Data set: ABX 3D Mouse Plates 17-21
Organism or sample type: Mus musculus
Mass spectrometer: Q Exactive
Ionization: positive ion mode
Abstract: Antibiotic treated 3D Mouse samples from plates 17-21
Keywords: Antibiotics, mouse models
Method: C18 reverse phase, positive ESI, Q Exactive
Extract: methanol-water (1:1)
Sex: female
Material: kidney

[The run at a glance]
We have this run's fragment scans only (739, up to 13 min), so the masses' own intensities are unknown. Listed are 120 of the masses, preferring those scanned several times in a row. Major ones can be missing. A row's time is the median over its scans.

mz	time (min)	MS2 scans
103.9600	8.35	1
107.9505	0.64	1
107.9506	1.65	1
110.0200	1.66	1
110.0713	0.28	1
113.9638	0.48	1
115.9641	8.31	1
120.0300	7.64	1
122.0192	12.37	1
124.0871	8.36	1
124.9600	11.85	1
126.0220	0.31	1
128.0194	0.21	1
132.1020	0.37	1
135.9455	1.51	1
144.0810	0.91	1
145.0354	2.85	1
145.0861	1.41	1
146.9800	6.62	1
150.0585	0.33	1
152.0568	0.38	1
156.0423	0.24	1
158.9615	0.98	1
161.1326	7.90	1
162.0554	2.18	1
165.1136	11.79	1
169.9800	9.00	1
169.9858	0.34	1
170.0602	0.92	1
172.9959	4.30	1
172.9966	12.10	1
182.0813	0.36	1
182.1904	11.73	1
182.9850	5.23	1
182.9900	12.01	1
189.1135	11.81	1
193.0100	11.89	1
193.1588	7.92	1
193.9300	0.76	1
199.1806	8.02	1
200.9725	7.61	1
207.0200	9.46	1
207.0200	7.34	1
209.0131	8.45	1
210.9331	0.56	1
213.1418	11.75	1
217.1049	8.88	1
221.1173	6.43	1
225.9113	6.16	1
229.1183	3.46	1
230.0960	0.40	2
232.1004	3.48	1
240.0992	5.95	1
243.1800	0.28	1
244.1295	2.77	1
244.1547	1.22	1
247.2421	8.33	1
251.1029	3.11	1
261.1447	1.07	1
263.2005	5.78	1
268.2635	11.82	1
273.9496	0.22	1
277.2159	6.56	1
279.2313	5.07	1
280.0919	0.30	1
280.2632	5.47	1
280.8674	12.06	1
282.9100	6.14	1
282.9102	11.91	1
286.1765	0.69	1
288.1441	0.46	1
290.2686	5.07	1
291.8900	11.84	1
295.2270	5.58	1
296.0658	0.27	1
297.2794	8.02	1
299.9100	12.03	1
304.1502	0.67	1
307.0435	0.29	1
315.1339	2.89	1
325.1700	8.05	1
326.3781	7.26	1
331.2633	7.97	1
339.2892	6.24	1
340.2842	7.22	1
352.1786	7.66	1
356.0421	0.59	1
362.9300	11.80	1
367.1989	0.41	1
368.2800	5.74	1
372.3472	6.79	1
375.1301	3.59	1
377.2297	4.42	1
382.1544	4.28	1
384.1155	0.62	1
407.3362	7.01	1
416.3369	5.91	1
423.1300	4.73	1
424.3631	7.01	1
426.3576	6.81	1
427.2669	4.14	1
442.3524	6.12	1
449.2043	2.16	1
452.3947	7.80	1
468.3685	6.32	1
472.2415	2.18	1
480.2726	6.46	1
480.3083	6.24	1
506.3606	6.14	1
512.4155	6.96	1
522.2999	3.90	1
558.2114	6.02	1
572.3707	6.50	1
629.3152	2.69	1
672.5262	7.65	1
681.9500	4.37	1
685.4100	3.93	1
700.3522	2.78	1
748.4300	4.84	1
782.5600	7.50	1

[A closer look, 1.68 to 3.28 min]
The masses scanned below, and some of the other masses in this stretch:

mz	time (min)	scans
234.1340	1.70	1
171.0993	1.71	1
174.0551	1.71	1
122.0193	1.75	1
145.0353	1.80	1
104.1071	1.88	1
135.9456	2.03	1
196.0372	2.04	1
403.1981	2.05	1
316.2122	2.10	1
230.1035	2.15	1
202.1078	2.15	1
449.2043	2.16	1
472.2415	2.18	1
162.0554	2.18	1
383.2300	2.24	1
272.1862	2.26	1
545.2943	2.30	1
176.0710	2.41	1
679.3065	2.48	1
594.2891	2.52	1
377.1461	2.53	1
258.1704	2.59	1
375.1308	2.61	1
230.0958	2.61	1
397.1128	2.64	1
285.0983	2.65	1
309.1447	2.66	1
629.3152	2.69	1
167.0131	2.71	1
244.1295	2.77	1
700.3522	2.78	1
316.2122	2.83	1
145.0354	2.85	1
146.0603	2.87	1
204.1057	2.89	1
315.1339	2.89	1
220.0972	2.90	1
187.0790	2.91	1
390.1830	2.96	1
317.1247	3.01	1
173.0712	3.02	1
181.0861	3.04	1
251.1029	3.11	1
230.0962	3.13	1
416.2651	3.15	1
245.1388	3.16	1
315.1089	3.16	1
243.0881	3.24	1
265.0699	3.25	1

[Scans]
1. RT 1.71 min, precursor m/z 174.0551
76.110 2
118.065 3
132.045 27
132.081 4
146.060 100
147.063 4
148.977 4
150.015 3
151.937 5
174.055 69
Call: Ion formula C10H8NO2+; adduct and structure open.

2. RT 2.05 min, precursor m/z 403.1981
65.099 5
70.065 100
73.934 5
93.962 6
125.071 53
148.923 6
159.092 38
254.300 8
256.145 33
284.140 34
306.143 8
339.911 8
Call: Assigned ions: 284.140 C16H18N3O2+, 256.145 C15H18N3O+, 159.092 C10H11N2+, 125.071 C6H9N2O+, 70.065 C4H8N+. [M+H]+ of C20H26N4O5; probably CC(O)C(NC(=O)C(Cc1c[nH]c2ccccc12)NC(=O)C1CCCN1)C(=O)O or a near isomer. Likely class: Carboxylic acids and derivatives.

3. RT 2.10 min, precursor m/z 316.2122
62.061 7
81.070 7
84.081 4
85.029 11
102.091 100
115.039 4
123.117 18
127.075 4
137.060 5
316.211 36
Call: Fragment formulas: 123.117 C9H15+, 102.091 C5H12NO+, 85.029 C4H5O2+. Ion C16H30NO5+, likely [M+H]+ of C16H29NO5; structure open.
Chance of each structure for C16H29NO5 [M+H]+:
- CC1(C)CC(OC(=O)CCCC(=O)O)CC(C)(C)N1CCO (in silico) 5%
- COC(=O)CCC(=O)OCCN1C(C)(C)CC(O)CC1(C)C 3%
- COC(=O)CCC(=O)OC1CC(C)(C)N(CCO)C(C)(C)C1 (in silico) 3%
- something else 89%

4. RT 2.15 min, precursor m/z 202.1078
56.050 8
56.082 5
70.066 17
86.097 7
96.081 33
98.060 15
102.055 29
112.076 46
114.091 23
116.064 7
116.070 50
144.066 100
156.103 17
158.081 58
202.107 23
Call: Ion formula C9H16NO4+; adduct and structure open. Likely class: Carboxylic acids and derivatives.

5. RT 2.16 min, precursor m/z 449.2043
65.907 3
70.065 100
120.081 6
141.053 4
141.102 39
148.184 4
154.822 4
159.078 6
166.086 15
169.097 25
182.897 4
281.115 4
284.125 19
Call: Assigned ions: 169.097 C8H13N2O2+, 166.086 C9H12NO2+, 141.102 C7H13N2O+, 120.081 C8H10N+, 70.065 C4H8N+. Ion C21H29N4O7+, likely [M+H]+ of C21H28N4O7; structure open.
Chance of each structure for C21H28N4O7 [M+H]+:
- CC(NC(=O)C1CCCN1)C(=O)NC(CC(=O)O)C(=O)NC(Cc1ccccc1)C(=O)O (in silico) 15%
- CC(N)C(=O)N1CCCC1C(=O)NC(CC(=O)O)C(=O)NC(Cc1ccccc1)C(=O)O (in silico) 9%
- something else 76%

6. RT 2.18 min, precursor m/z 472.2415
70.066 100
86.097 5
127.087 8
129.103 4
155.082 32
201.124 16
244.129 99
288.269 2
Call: Ion formula C20H34N5O8+; adduct and structure open. Likely class: Polypeptides.

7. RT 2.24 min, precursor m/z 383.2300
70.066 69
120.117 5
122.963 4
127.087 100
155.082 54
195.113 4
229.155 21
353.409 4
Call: Assigned product ions: 229.155 C11H21N2O3+, 155.082 C7H11N2O2+, 127.087 C6H11N2O+, 70.066 C4H8N+. Ion C18H31N4O5+, likely [M+H]+ of C18H30N4O5; structure open. Likely class: Polypeptides.
Chance of each structure for C18H30N4O5 [M+H]+:
- CC(C)CC(NC(=O)C1CCCN1C(=O)C1CCCN1C(=O)CN)C(=O)O (in silico) 10%
- CCC(C)C(NC(=O)C1CCCN1C(=O)C1CCCN1C(=O)CN)C(=O)O (in silico) 6%
- something else 84%

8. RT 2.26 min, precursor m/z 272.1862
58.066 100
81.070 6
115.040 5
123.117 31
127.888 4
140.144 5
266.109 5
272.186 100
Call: Ion C14H26NO4+, likely [M+H]+ of C14H25NO4; structure open. Likely class: Fatty Acyls.
Chance of each structure for C14H25NO4 [M+H]+:
- COC(=O)CCC(=O)OC1CC(C)(C)NC(C)(C)C1 25%
- CC1(C)CC(OC(=O)CCCC(=O)O)CC(C)(C)N1 23%
- CC(CC(=O)OC1CC(C)(C)NC(C)(C)C1)C(=O)O 4%
- something else 48%

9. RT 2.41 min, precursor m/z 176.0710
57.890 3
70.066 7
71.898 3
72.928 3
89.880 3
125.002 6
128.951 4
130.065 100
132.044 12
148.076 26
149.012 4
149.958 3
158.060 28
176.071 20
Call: Fragment formulas: 158.060 C10H8NO+, 148.076 C9H10NO+, 130.065 C9H8N+. Ion C10H10NO2+, likely [M+H]+ of C10H9NO2; structure open.

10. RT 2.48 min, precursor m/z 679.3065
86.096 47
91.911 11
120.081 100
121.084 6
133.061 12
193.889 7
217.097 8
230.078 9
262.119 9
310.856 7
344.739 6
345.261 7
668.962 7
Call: Low-mass fragments fit 120.081 C8H10N+, 86.096 C5H12N+. Often a marker: 120.081 (phenylalanine immonium), 86.096 (leucine or isoleucine immonium); isomers are possible.

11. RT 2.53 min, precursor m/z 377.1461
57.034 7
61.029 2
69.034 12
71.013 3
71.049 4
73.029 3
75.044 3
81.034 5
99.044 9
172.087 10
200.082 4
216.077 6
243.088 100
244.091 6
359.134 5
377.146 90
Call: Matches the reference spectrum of Riboflavin. Formula C17H20N4O6, ion [M+H]+, structure Cc1cc2nc3c(O)nc(=O)nc-3n(CC(O)C(O)C(O)CO)c2cc1C. Class: Organoheterocyclic compounds > Pteridines and derivatives.

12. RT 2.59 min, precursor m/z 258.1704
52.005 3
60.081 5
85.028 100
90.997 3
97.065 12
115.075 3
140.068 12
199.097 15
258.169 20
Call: Lipid: CAR 6:1 (C13H23NO4, [M+H]+).

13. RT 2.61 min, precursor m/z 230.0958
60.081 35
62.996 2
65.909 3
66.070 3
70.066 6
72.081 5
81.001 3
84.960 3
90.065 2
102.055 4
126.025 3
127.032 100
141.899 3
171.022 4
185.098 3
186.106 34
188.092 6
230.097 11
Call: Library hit: Ergothioneine; C9H16N3O2S; [M]+; C[N+](C)(C)C(Cc1c[nH]c(=S)[nH]1)C(=O)O. (Carboxylic acids and derivatives)

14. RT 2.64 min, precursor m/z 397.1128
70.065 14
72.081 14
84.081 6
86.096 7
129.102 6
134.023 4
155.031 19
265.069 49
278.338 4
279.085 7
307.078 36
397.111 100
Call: Peaks explained: 155.031 C5H8NaO4+, 86.096 C5H12N+, 72.081 C4H10N+, 70.065 C4H8N+. Ion C17H18N4NaO6+, likely [M+Na]+ of C17H18N4O6; structure open. Likely class: Pteridines and derivatives.
Chance of each structure for C17H18N4O6 [M+Na]+:
- Cc1cc2nc3c(=O)[nH]c(=O)nc-3n(CC(O)C(O)C(=O)CO)c2cc1C 23%
- something else 77%

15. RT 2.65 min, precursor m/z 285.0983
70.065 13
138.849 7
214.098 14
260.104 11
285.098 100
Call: Assigned product ions: 214.098 C12H12N3O+, 70.065 C4H8N+. Ion C14H13N4O3+, likely [M+H]+ of C14H12N4O3; structure open.

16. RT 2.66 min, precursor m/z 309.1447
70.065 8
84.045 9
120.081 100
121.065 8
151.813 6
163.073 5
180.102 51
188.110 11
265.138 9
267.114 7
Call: Ion C15H21N2O5+, likely [M+H]+ of C15H20N2O5; structure open. Likely class: Carboxylic acids and derivatives.
Chance of each structure for C15H20N2O5 [M+H]+:
- COC(=O)C(Cc1ccccc1)NC(=O)CCC(N)C(=O)O (in silico) 23%
- something else 77%

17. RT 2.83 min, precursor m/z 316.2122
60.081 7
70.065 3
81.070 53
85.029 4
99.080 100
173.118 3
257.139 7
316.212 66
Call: Ion formula C16H30NO5+; adduct and structure open.

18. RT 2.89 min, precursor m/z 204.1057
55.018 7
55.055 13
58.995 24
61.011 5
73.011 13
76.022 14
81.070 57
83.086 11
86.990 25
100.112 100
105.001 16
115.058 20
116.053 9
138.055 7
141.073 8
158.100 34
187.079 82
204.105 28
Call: Ion formula C9H18NO2S+; adduct and structure open. Likely class: Carboxylic acids and derivatives.

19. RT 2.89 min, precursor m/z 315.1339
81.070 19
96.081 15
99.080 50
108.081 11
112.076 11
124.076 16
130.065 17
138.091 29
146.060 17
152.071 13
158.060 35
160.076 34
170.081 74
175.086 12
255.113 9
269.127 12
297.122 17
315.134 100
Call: Ion C17H19N2O4+, likely [M+H]+ of C17H18N2O4; structure open.

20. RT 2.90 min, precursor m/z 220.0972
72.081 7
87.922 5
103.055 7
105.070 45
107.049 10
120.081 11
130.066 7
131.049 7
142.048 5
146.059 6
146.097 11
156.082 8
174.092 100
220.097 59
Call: Ion formula C12H14NO3+; adduct and structure open. Likely class: Carboxylic acids and derivatives.

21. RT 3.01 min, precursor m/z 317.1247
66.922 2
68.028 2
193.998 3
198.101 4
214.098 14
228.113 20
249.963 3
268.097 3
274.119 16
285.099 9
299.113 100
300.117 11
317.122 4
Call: Ion C15H17N4O4+, likely [M+H]+ of C15H16N4O4; structure open. Likely class: Pteridines and derivatives.

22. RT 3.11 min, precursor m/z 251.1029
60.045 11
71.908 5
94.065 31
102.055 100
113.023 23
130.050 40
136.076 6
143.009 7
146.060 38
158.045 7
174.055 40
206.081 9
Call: Tentatively methyl 4-(2-aminophenyl)-2-formamido-4-oxobutanoate, COC(=O)C(CC(=O)c1ccccc1N)NC=O or a related isomer (C12H14N2O4, [M+H]+). Likely class: Carboxylic acids and derivatives.
Chance of each structure for C12H14N2O4 [M+H]+:
- methyl 4-(2-aminophenyl)-2-formamido-4-oxobutanoate, COC(=O)C(CC(=O)c1ccccc1N)NC=O 34%
- something else 66%

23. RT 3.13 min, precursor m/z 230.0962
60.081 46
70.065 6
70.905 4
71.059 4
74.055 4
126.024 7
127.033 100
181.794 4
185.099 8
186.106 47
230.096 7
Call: The precursor loses CO2 (carbon dioxide) to 186.106. Marker ions: 60.081 protonated trimethylamine. [M]+ of Ergothioneine (C9H16N3O2S); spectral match. C[N+](C)(C)C(Cc1c[nH]c(=S)[nH]1)C(=O)O

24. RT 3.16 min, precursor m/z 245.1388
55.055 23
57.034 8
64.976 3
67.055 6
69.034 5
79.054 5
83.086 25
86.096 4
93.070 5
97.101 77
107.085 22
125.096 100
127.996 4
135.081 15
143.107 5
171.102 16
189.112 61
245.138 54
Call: Peaks explained: 189.112 C9H17O4+, 125.096 C8H13O+, 97.101 C7H13+, 83.086 C6H11+. Level 3: related to the [M+H]+ ion of Diethyl 2-methyl-3-oxosuccinate, CCOC(=O)C(=O)C(C)C(=O)OCC, with +C3H6 (+42.0470 Da). 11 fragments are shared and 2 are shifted. That gives C12H20O5 ([M+H]+). The link is tentative.

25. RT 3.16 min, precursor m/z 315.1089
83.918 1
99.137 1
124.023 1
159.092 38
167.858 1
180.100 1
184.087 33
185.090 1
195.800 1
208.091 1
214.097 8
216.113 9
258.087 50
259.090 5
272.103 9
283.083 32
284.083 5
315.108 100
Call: Peaks explained: 283.083 C14H11N4O3+, 258.087 C13H12N3O3+, 184.087 C11H10N3+, 159.092 C10H11N2+. Ion C15H15N4O4+, likely [M+H]+ of C15H14N4O4; structure open. Likely class: Pteridines and derivatives.

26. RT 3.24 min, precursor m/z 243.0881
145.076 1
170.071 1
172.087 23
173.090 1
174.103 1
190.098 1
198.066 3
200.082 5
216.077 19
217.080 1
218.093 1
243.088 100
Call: The precursor loses CHN (hydrogen cyanide) to 216.077. Putatively lumichrome (C12H10N4O2, [M+H]+): Cc1cc2nc3nc(O)nc(O)c3nc2cc1C

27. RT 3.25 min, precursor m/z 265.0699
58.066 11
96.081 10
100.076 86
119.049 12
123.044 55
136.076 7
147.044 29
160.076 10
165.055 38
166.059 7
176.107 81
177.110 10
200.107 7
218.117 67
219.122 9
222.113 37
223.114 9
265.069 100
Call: Appears at about the same time as scan 26, and the two masses fit one molecule, C12H10N4O2, as [M+H]+ there and [M+Na]+ here. The ion is then C12H10N4NaO2+.

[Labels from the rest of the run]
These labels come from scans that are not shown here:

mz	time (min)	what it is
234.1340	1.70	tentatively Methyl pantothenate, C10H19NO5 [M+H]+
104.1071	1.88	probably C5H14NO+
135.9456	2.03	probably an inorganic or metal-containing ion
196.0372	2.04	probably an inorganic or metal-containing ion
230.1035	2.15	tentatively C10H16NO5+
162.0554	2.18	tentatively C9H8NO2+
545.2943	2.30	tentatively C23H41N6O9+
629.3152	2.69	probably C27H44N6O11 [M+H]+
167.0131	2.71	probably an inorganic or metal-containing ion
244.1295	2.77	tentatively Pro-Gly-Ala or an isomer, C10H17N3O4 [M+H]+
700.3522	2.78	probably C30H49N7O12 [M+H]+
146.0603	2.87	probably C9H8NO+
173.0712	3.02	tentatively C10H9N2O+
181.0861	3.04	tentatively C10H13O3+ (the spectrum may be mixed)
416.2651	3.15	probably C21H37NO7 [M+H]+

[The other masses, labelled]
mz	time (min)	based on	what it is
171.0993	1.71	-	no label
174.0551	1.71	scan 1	C10H8NO2+
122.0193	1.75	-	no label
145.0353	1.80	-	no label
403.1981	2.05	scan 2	likely CC(O)C(NC(=O)C(Cc1c[nH]c2ccccc12)NC(=O)C1CCCN1)C(=O)O or an isomer, C20H26N4O5 [M+H]+
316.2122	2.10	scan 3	probably C16H29NO5 [M+H]+
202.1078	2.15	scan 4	C9H16NO4+
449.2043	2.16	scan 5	probably C21H28N4O7 [M+H]+
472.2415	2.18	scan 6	C20H34N5O8+
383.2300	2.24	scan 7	probably C18H30N4O5 [M+H]+
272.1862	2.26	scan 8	probably C14H25NO4 [M+H]+
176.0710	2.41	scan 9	probably C10H9NO2 [M+H]+
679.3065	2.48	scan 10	no label
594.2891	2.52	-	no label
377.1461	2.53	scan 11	putatively Riboflavin, C17H20N4O6 [M+H]+
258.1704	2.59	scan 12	CAR 6:1, C13H23NO4 [M+H]+
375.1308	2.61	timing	probably [M+H]+ of the molecule that gives 397.1128 (C17H18N4O6)
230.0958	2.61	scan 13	putatively Ergothioneine, C9H16N3O2S [M]+
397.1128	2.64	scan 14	probably C17H18N4O6 [M+Na]+
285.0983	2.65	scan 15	probably C14H12N4O3 [M+H]+
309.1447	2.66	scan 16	probably C15H20N2O5 [M+H]+
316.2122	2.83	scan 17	C16H30NO5+
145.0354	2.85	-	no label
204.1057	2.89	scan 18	C9H18NO2S+
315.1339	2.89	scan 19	probably C17H18N2O4 [M+H]+
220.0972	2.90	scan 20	C12H14NO3+
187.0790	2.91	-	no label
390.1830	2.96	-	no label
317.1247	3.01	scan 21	probably C15H16N4O4 [M+H]+
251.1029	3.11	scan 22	tentatively methyl 4-(2-aminophenyl)-2-formamido-4-oxobutanoate or an isomer, C12H14N2O4 [M+H]+
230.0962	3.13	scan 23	putatively Ergothioneine, C9H16N3O2S [M]+
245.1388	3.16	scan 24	probably C12H20O5 [M+H]+
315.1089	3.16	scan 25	probably C15H14N4O4 [M+H]+
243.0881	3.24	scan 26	putatively lumichrome, C12H10N4O2 [M+H]+
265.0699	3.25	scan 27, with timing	probably [M+Na]+ of the molecule that gives 243.0881 (putatively lumichrome)

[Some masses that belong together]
- At 2.64 min, 2 masses probably come from one molecule, C17H18N4O6: 397.1128 [M+Na]+ and 375.1308 [M+H]+.
- At 3.24 min, 2 masses probably come from one molecule, putatively lumichrome (C12H10N4O2): 243.0881 [M+H]+ and 265.0699 [M+Na]+.